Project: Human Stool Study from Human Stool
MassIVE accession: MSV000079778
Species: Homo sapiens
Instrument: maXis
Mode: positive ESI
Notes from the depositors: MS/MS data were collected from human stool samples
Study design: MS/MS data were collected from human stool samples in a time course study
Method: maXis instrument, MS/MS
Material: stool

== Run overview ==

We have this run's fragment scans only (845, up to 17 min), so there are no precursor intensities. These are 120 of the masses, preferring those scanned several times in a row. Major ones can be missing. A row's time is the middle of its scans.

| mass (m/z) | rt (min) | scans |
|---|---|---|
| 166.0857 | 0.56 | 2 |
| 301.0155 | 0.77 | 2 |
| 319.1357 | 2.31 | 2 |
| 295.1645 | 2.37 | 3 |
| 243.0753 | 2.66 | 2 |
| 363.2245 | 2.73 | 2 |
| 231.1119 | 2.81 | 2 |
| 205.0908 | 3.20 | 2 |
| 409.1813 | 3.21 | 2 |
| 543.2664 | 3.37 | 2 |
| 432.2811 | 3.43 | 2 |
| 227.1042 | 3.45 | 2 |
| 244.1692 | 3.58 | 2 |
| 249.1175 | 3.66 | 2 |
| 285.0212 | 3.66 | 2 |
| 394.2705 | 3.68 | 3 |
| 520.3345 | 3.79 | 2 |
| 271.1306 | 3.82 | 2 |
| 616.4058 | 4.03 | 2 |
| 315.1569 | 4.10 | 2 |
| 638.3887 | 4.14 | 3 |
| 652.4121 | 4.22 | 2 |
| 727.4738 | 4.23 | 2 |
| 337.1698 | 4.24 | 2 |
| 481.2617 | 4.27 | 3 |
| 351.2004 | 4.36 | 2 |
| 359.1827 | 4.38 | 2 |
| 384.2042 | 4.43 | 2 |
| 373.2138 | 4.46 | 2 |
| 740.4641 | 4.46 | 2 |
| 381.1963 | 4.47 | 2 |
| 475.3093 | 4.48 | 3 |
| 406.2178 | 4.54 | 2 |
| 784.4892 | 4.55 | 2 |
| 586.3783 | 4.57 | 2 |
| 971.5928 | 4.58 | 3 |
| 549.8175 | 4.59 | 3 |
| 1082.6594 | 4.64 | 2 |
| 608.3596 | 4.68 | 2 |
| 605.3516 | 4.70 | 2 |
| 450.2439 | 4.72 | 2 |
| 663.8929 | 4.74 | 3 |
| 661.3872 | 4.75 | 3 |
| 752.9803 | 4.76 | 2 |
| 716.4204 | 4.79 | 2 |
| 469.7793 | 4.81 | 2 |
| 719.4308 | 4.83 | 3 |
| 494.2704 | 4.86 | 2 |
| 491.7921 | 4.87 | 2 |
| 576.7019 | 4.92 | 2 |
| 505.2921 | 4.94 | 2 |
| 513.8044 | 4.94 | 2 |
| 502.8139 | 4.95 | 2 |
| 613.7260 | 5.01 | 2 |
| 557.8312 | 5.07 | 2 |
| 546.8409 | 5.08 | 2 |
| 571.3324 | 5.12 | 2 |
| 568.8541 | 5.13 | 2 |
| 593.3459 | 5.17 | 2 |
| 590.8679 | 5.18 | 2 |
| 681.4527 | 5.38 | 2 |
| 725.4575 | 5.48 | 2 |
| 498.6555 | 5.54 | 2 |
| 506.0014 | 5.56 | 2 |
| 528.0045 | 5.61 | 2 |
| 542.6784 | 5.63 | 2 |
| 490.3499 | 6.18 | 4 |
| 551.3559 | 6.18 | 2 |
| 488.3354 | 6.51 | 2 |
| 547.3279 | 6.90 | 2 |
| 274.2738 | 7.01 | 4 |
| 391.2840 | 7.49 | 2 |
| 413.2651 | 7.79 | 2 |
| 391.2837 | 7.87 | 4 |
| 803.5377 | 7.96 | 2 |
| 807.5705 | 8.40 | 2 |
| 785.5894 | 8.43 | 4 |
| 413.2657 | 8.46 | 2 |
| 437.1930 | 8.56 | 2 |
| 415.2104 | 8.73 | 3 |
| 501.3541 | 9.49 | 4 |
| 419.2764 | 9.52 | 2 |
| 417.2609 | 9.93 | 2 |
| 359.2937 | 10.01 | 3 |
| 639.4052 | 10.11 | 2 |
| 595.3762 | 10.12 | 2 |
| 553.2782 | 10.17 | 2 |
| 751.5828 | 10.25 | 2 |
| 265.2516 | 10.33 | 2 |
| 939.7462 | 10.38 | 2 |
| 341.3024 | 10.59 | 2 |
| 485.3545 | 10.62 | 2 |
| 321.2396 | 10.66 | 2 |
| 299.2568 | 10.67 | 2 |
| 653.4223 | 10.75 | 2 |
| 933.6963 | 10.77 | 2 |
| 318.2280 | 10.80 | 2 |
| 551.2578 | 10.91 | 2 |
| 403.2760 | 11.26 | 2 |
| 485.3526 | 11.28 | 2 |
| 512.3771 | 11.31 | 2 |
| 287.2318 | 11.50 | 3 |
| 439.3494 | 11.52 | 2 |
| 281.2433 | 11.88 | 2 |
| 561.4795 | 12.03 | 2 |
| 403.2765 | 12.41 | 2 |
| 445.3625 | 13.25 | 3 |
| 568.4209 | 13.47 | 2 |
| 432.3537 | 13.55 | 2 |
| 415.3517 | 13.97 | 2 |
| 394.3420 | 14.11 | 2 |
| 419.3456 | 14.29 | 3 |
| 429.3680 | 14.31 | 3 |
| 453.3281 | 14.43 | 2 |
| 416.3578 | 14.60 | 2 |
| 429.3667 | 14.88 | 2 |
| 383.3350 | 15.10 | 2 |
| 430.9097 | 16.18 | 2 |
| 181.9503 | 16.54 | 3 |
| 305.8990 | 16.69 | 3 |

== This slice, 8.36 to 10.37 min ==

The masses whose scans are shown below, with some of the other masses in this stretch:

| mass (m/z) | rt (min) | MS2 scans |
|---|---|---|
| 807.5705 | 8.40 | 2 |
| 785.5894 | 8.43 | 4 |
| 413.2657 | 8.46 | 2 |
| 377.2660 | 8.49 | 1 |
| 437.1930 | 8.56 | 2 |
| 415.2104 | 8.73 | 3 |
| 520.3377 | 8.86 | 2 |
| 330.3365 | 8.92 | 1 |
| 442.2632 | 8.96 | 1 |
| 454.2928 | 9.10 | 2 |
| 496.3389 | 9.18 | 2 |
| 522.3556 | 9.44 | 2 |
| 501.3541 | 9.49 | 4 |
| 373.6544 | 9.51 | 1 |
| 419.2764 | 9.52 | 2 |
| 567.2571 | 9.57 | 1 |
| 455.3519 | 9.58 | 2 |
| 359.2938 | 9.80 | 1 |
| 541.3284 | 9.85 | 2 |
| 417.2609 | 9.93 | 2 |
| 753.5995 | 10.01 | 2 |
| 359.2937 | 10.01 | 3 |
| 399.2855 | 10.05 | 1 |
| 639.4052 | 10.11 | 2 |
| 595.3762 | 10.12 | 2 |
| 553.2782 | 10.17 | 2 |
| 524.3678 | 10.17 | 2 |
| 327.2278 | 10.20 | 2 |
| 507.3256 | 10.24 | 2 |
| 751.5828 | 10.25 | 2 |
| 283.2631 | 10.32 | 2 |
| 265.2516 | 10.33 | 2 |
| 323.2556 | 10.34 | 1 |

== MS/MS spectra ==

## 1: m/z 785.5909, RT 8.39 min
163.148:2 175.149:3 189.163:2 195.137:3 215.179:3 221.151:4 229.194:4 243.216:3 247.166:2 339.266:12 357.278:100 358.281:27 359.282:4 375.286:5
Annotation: The ion is C48H81O8+. Likely class: Steroids and steroid derivatives.
Peaks: 375.286 C24H39O3+; 357.278 C24H37O2+; 339.266 C24H35O+

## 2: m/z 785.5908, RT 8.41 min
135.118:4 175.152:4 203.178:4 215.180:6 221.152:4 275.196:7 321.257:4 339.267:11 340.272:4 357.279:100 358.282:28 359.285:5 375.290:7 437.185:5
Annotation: The ion is C48H81O8+. Likely class: Steroids and steroid derivatives.
Peaks: 375.290 C24H39O3+; 357.279 C24H37O2+; 339.267 C24H35O+; 321.257 C24H33+; 275.196 C18H27O2+; 221.152 C14H21O2+; 215.180 C16H23+; 135.118 C10H15+

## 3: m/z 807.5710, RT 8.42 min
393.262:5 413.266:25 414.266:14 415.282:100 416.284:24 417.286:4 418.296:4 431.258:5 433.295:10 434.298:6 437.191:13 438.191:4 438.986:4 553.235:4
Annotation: Best ion formula, uncertain: C48H80NaO8+.

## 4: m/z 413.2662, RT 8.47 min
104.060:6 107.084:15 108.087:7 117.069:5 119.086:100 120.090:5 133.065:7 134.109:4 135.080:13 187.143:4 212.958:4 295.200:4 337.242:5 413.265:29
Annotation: [M+Na]+ of C24H38O4; probably 12-Ketolithocholic acid, CC(CCC(=O)O)C1CCC2C3CCC4CC(O)CCC4(C)C3CC(=O)C12C or a near isomer. Likely class: Steroids and steroid derivatives. This scan alone may not settle the call.
Structure candidates for C24H38O4 [M+Na]+, most likely first: 12-Ketolithocholic acid, CC(CCC(=O)O)C1CCC2C3CCC4CC(O)CCC4(C)C3CC(=O)C12C, p=29%; 3a,7k-chenodeoxy-cholic-acid, CC(CCC(=O)O)C1CCC2C3C(=O)CC4CC(O)CCC4(C)C3CCC12C, p=27%; CC(CCC(=O)O)C1CCC2C3CC(=O)C4CC(O)CCC4(C)C3CCC12C, p=8%; something else, p=36%
Peaks: 413.265 C24H38NaO4+ precursor; 295.200 C19H28NaO+; 135.080 C9H11O+; 133.065 C9H9O+; 119.086 C9H11+; 117.069 C9H9+

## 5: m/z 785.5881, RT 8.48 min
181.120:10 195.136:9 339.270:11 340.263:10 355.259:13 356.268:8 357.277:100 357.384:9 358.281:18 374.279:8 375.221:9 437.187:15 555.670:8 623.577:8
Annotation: Best ion formula, uncertain: C48H81O8+.
Peaks: 623.577 C43H75O2+; 357.277 C24H37O2+; 355.259 C24H35O2+; 339.270 C24H35O+; 195.136 C12H19O2+; 181.120 C11H17O2+

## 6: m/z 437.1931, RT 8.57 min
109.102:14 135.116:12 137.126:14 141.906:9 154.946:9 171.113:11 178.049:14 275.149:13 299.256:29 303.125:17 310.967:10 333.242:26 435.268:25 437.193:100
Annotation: Best ion formula, uncertain: C24H30NaO6+. This scan alone may not settle the call.

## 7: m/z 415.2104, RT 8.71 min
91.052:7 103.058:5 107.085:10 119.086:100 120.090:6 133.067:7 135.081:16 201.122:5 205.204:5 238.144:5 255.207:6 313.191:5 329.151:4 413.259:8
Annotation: Ion C24H31O6+, likely [M+H]+ of C24H30O6; structure open.
Peaks: 329.151 C23H21O2+; 255.207 C19H27+; 135.081 C9H11O+; 119.086 C9H11+; 107.085 C8H11+; 91.052 C7H7+

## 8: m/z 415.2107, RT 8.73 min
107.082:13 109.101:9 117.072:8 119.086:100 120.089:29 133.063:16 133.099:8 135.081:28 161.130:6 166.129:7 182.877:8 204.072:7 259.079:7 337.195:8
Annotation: Ion C24H31O6+, likely [M+H]+ of C24H30O6; structure open.
Peaks: 161.130 C12H17+; 135.081 C9H11O+; 133.099 C10H13+; 133.063 C9H9O+; 119.086 C9H11+; 109.101 C8H13+

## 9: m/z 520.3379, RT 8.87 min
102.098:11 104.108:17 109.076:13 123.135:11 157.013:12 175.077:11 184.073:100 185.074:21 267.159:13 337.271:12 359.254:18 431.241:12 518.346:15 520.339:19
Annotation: Lipid: LPC 18:2 (C26H50NO7P, [M+H]+). The chain is known only by its carbons and double bonds.
Peaks: 520.339 C26H51NO7P+ precursor; 359.254 C23H35O3+; 337.271 C21H37O3+; 267.159 C15H23O4+; 104.108 C5H14NO+

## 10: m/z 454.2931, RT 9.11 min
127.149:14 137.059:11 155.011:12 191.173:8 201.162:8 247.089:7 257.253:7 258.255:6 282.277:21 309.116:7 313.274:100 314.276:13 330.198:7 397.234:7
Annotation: Fragments are those of a lysophosphatidylethanolamine. Mass fits LPE 16:0, C21H44NO7P, as [M+H]+.
Peaks: 397.234 C18H38O7P+ (C3H7N lost); 313.274 C19H37O3+; 282.277 C18H36NO+; 201.162 C15H21+; 137.059 C8H9O2+; 127.149 C9H19+

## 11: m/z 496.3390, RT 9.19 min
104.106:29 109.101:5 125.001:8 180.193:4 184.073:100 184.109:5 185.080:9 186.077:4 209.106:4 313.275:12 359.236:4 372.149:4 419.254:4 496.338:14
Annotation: lysophosphatidylcholine; LPC 16:0; C24H50NO7P; [M+H]+. The spectrum gives chain length, not branching or attachment site.
Peaks: 496.338 C24H51NO7P+ precursor; 419.254 C21H40O6P+; 313.275 C19H37O3+; 185.080 C9H13O4+; 184.109 C6H19NO3P+; 184.073 C5H15NO4P+; 109.101 C8H13+; 104.106 C5H14NO+

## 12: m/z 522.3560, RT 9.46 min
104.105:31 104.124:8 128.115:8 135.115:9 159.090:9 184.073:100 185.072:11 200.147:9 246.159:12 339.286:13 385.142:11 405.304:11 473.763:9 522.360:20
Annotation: Lipid: LPC 18:1 (C26H52NO7P, [M+H]+).
Peaks: 339.286 C21H39O3+; 135.115 C10H15+; 104.105 C5H14NO+

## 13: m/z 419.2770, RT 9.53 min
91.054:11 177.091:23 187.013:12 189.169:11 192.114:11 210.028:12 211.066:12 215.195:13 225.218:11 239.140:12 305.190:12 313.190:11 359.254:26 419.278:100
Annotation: Best ion formula, uncertain: C25H39O5+. This scan alone may not settle the call.

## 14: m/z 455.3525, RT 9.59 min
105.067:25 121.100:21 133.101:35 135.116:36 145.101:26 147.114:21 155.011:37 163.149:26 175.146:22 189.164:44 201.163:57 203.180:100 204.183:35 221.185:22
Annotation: Ion C30H47O3+, likely [M+H]+ of C30H46O3; structure open. Likely class: Prenol lipids.
Structure candidates, most likely first: Betulonic acid, C=C(C)C1CCC2(C(=O)O)CCC3(C)C(CCC4C5(C)CCC(=O)C(C)(C)C5CCC43C)C12 as [M+H]+, p=10%; CC1(C)CCC23CCC4(C)C(CCC5C6(C)CCC(=O)C(C)(C)C6CCC54C)C2C1OC3=O as [M+H]+, p=6%; Ursonic acid, CC1CCC2(C(=O)O)CCC3(C)C(=CCC4C5(C)CCC(=O)C(C)(C)C5CCC43C)C2C1C as [M+H]+, p=5%; oleanonic acid, CC1(C)CCC2(C(=O)O)CCC3(C)C(=CCC4C5(C)CCC(=O)C(C)(C)C5CCC43C)C2C1 as [M+H]+, p=5%; Corosolic acid, CC1CCC2(C(=O)O)CCC3(C)C(=CCC4C5(C)CC(O)C(O)C(C)(C)C5CCC43C)C2C1C as [M+H-H2O]+, p=3%; something else, p=71%
Peaks: 203.180 C15H23+; 201.163 C15H21+; 189.164 C14H21+; 175.146 C13H19+; 163.149 C12H19+; 145.101 C11H13+; 135.116 C10H15+; 133.101 C10H13+; 121.100 C9H13+

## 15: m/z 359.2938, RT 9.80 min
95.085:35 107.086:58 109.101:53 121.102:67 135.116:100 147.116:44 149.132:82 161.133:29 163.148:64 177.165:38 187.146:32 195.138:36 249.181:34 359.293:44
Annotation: The ion is C24H39O2+. Likely class: Steroids and steroid derivatives.
Peaks: 359.293 C24H39O2+ precursor; 249.181 C16H25O2+; 195.138 C12H19O2+; 187.146 C14H19+; 177.165 C13H21+; 163.148 C12H19+; 161.133 C12H17+; 149.132 C11H17+; 147.116 C11H15+; 135.116 C10H15+; 121.102 C9H13+; 109.101 C8H13+; 107.086 C8H11+; 95.085 C7H11+

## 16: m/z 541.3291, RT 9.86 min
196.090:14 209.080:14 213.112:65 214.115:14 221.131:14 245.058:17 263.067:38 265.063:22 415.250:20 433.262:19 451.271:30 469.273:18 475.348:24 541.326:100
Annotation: Candidate ion formulas, none certain: C28H49N2O6S+ 0.12.

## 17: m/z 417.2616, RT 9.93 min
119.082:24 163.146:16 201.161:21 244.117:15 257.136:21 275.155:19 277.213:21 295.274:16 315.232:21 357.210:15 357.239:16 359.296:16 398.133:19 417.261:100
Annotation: Best ion formula, uncertain: C23H38NaO5+. This scan alone may not settle the call. Much of the strong signal is not assigned to this ion.

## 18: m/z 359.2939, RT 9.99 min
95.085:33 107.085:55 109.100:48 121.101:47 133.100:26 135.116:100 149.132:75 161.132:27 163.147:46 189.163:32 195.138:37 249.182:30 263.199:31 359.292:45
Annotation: The ion is C24H39O2+. Likely class: Steroids and steroid derivatives.
Peaks: 359.292 C24H39O2+ precursor; 263.199 C17H27O2+ (C7H12 lost); 249.182 C16H25O2+; 195.138 C12H19O2+; 189.163 C14H21+; 163.147 C12H19+; 161.132 C12H17+; 149.132 C11H17+; 135.116 C10H15+; 133.100 C10H13+; 121.101 C9H13+; 109.100 C8H13+; 107.085 C8H11+; 95.085 C7H11+

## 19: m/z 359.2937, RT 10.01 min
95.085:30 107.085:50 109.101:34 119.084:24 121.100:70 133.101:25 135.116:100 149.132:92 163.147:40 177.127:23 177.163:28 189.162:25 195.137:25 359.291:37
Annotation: The ion is C24H39O2+. Likely class: Steroids and steroid derivatives.
Peaks: 359.291 C24H39O2+ precursor; 195.137 C12H19O2+; 189.162 C14H21+; 177.163 C13H21+; 177.127 C12H17O+; 163.147 C12H19+; 149.132 C11H17+; 135.116 C10H15+; 133.101 C10H13+; 121.100 C9H13+; 119.084 C9H11+; 109.101 C8H13+; 107.085 C8H11+; 95.085 C7H11+

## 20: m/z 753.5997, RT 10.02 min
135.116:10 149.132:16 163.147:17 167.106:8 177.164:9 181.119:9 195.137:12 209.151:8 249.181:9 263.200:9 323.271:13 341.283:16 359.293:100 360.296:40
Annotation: The ion is C48H81O6+. Likely class: Steroids and steroid derivatives.
Peaks: 359.293 C24H39O2+; 341.283 C24H37O+; 323.271 C24H35+; 263.200 C17H27O2+; 249.181 C16H25O2+; 209.151 C13H21O2+; 195.137 C12H19O2+; 177.164 C13H21+; 167.106 C10H15O2+; 163.147 C12H19+; 149.132 C11H17+; 135.116 C10H15+

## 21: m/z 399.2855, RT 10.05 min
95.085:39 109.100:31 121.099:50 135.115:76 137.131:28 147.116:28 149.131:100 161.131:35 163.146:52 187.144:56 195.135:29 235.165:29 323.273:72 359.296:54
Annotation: [M+Na]+ of C24H40O3. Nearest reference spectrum Lithocholic acid, CC12CCC(O)CC1CCC1C2CCC2(C)C(C(C)CCC(=O)O)CCC12; the fit is partial, so an isomer is as likely. (Lipids and lipid-like molecules / Steroids and steroid derivatives).
Peaks: 359.296 C24H39O2+ (HNaO lost); 235.165 C13H24NaO2+; 109.100 C8H13+; 95.085 C7H11+

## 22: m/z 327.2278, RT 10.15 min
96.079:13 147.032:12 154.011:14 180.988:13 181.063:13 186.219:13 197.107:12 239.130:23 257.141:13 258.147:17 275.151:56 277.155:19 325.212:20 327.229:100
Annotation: Best ion formula, uncertain: C20H32NaO2+. This scan alone may not settle the call. Much of the strong signal is not assigned to this ion.

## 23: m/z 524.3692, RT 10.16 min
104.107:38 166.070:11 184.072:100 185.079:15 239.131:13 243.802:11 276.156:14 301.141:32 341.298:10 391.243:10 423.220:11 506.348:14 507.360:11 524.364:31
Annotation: lysophosphatidylcholine; LPC 18:0; C26H54NO7P; [M+H]+.
Peaks: 524.364 C26H55NO7P+ precursor; 301.141 C11H26O7P+; 185.079 C9H13O4+; 184.072 C5H15NO4P+; 104.107 C5H14NO+

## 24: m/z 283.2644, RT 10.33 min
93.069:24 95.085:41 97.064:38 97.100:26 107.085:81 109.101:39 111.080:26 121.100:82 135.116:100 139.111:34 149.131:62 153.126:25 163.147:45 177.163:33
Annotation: The ion is C18H35O2+. Another ion of the same compound would help confirm this.
Peaks: 153.126 C10H17O+; 149.131 C11H17+; 139.111 C9H15O+; 135.116 C10H15+; 121.100 C9H13+; 111.080 C7H11O+; 109.101 C8H13+; 107.085 C8H11+; 97.100 C7H13+; 97.064 C6H9O+; 95.085 C7H11+; 93.069 C7H9+

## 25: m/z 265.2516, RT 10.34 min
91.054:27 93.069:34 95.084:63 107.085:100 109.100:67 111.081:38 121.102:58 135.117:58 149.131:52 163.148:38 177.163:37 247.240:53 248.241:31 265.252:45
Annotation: Best ion formula, uncertain: C18H33O+.
Peaks: 265.252 C18H33O+ precursor; 247.240 C18H31+ (H2O lost); 177.163 C13H21+ (C5H12O lost); 163.148 C12H19+; 149.131 C11H17+; 135.117 C10H15+; 121.102 C9H13+; 111.081 C7H11O+; 109.100 C8H13+; 107.085 C8H11+; 95.084 C7H11+; 93.069 C7H9+; 91.054 C7H7+

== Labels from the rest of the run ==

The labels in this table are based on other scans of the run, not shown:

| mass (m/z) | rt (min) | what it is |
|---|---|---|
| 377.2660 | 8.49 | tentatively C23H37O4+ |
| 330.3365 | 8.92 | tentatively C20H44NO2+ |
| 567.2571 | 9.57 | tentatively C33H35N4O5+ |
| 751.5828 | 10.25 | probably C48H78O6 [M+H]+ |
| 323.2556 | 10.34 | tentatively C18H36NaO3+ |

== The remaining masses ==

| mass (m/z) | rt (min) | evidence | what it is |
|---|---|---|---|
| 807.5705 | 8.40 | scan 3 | tentatively C48H80NaO8+ |
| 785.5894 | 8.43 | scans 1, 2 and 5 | C48H81O8+ |
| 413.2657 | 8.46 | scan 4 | likely 12-Ketolithocholic acid or an isomer, C24H38O4 [M+Na]+ |
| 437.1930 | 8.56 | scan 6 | tentatively C24H30NaO6+ |
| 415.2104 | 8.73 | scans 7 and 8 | probably C24H30O6 [M+H]+ |
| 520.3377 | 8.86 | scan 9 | LPC 18:2, C26H50NO7P [M+H]+ |
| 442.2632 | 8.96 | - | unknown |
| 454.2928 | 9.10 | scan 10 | LPE 16:0, C21H44NO7P [M+H]+ |
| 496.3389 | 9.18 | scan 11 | LPC 16:0, C24H50NO7P [M+H]+ |
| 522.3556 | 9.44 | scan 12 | LPC 18:1, C26H52NO7P [M+H]+ |
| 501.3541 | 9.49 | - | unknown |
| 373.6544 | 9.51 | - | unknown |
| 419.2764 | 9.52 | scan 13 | tentatively C25H39O5+ |
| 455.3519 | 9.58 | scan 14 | probably C30H46O3 [M+H]+ |
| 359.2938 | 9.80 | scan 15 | C24H39O2+ |
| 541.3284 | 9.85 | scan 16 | unknown |
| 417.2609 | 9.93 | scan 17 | tentatively C23H38NaO5+ (the spectrum may be mixed) |
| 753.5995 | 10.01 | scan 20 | C48H81O6+ |
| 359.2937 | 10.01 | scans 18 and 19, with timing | probably [M+H-H2O]+ of the molecule that gives 399.2855 (tentatively Lithocholic acid or an isomer) |
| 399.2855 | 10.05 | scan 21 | tentatively Lithocholic acid or an isomer, C24H40O3 [M+Na]+ |
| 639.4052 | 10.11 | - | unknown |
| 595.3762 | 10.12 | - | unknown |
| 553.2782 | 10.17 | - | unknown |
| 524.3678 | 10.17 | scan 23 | LPC 18:0, C26H54NO7P [M+H]+ |
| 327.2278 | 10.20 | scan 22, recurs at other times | tentatively C20H32NaO2+ (the spectrum may be mixed) (perhaps background, or a peak's tail) |
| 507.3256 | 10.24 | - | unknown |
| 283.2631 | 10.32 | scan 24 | probably C18H35O2+ |
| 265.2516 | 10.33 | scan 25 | tentatively C18H33O+ |

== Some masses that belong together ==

- At 10.05 min, 2 masses probably come from one molecule, tentatively Lithocholic acid or an isomer (C24H40O3): 399.2855 [M+Na]+ and 359.2937 [M+H-H2O]+.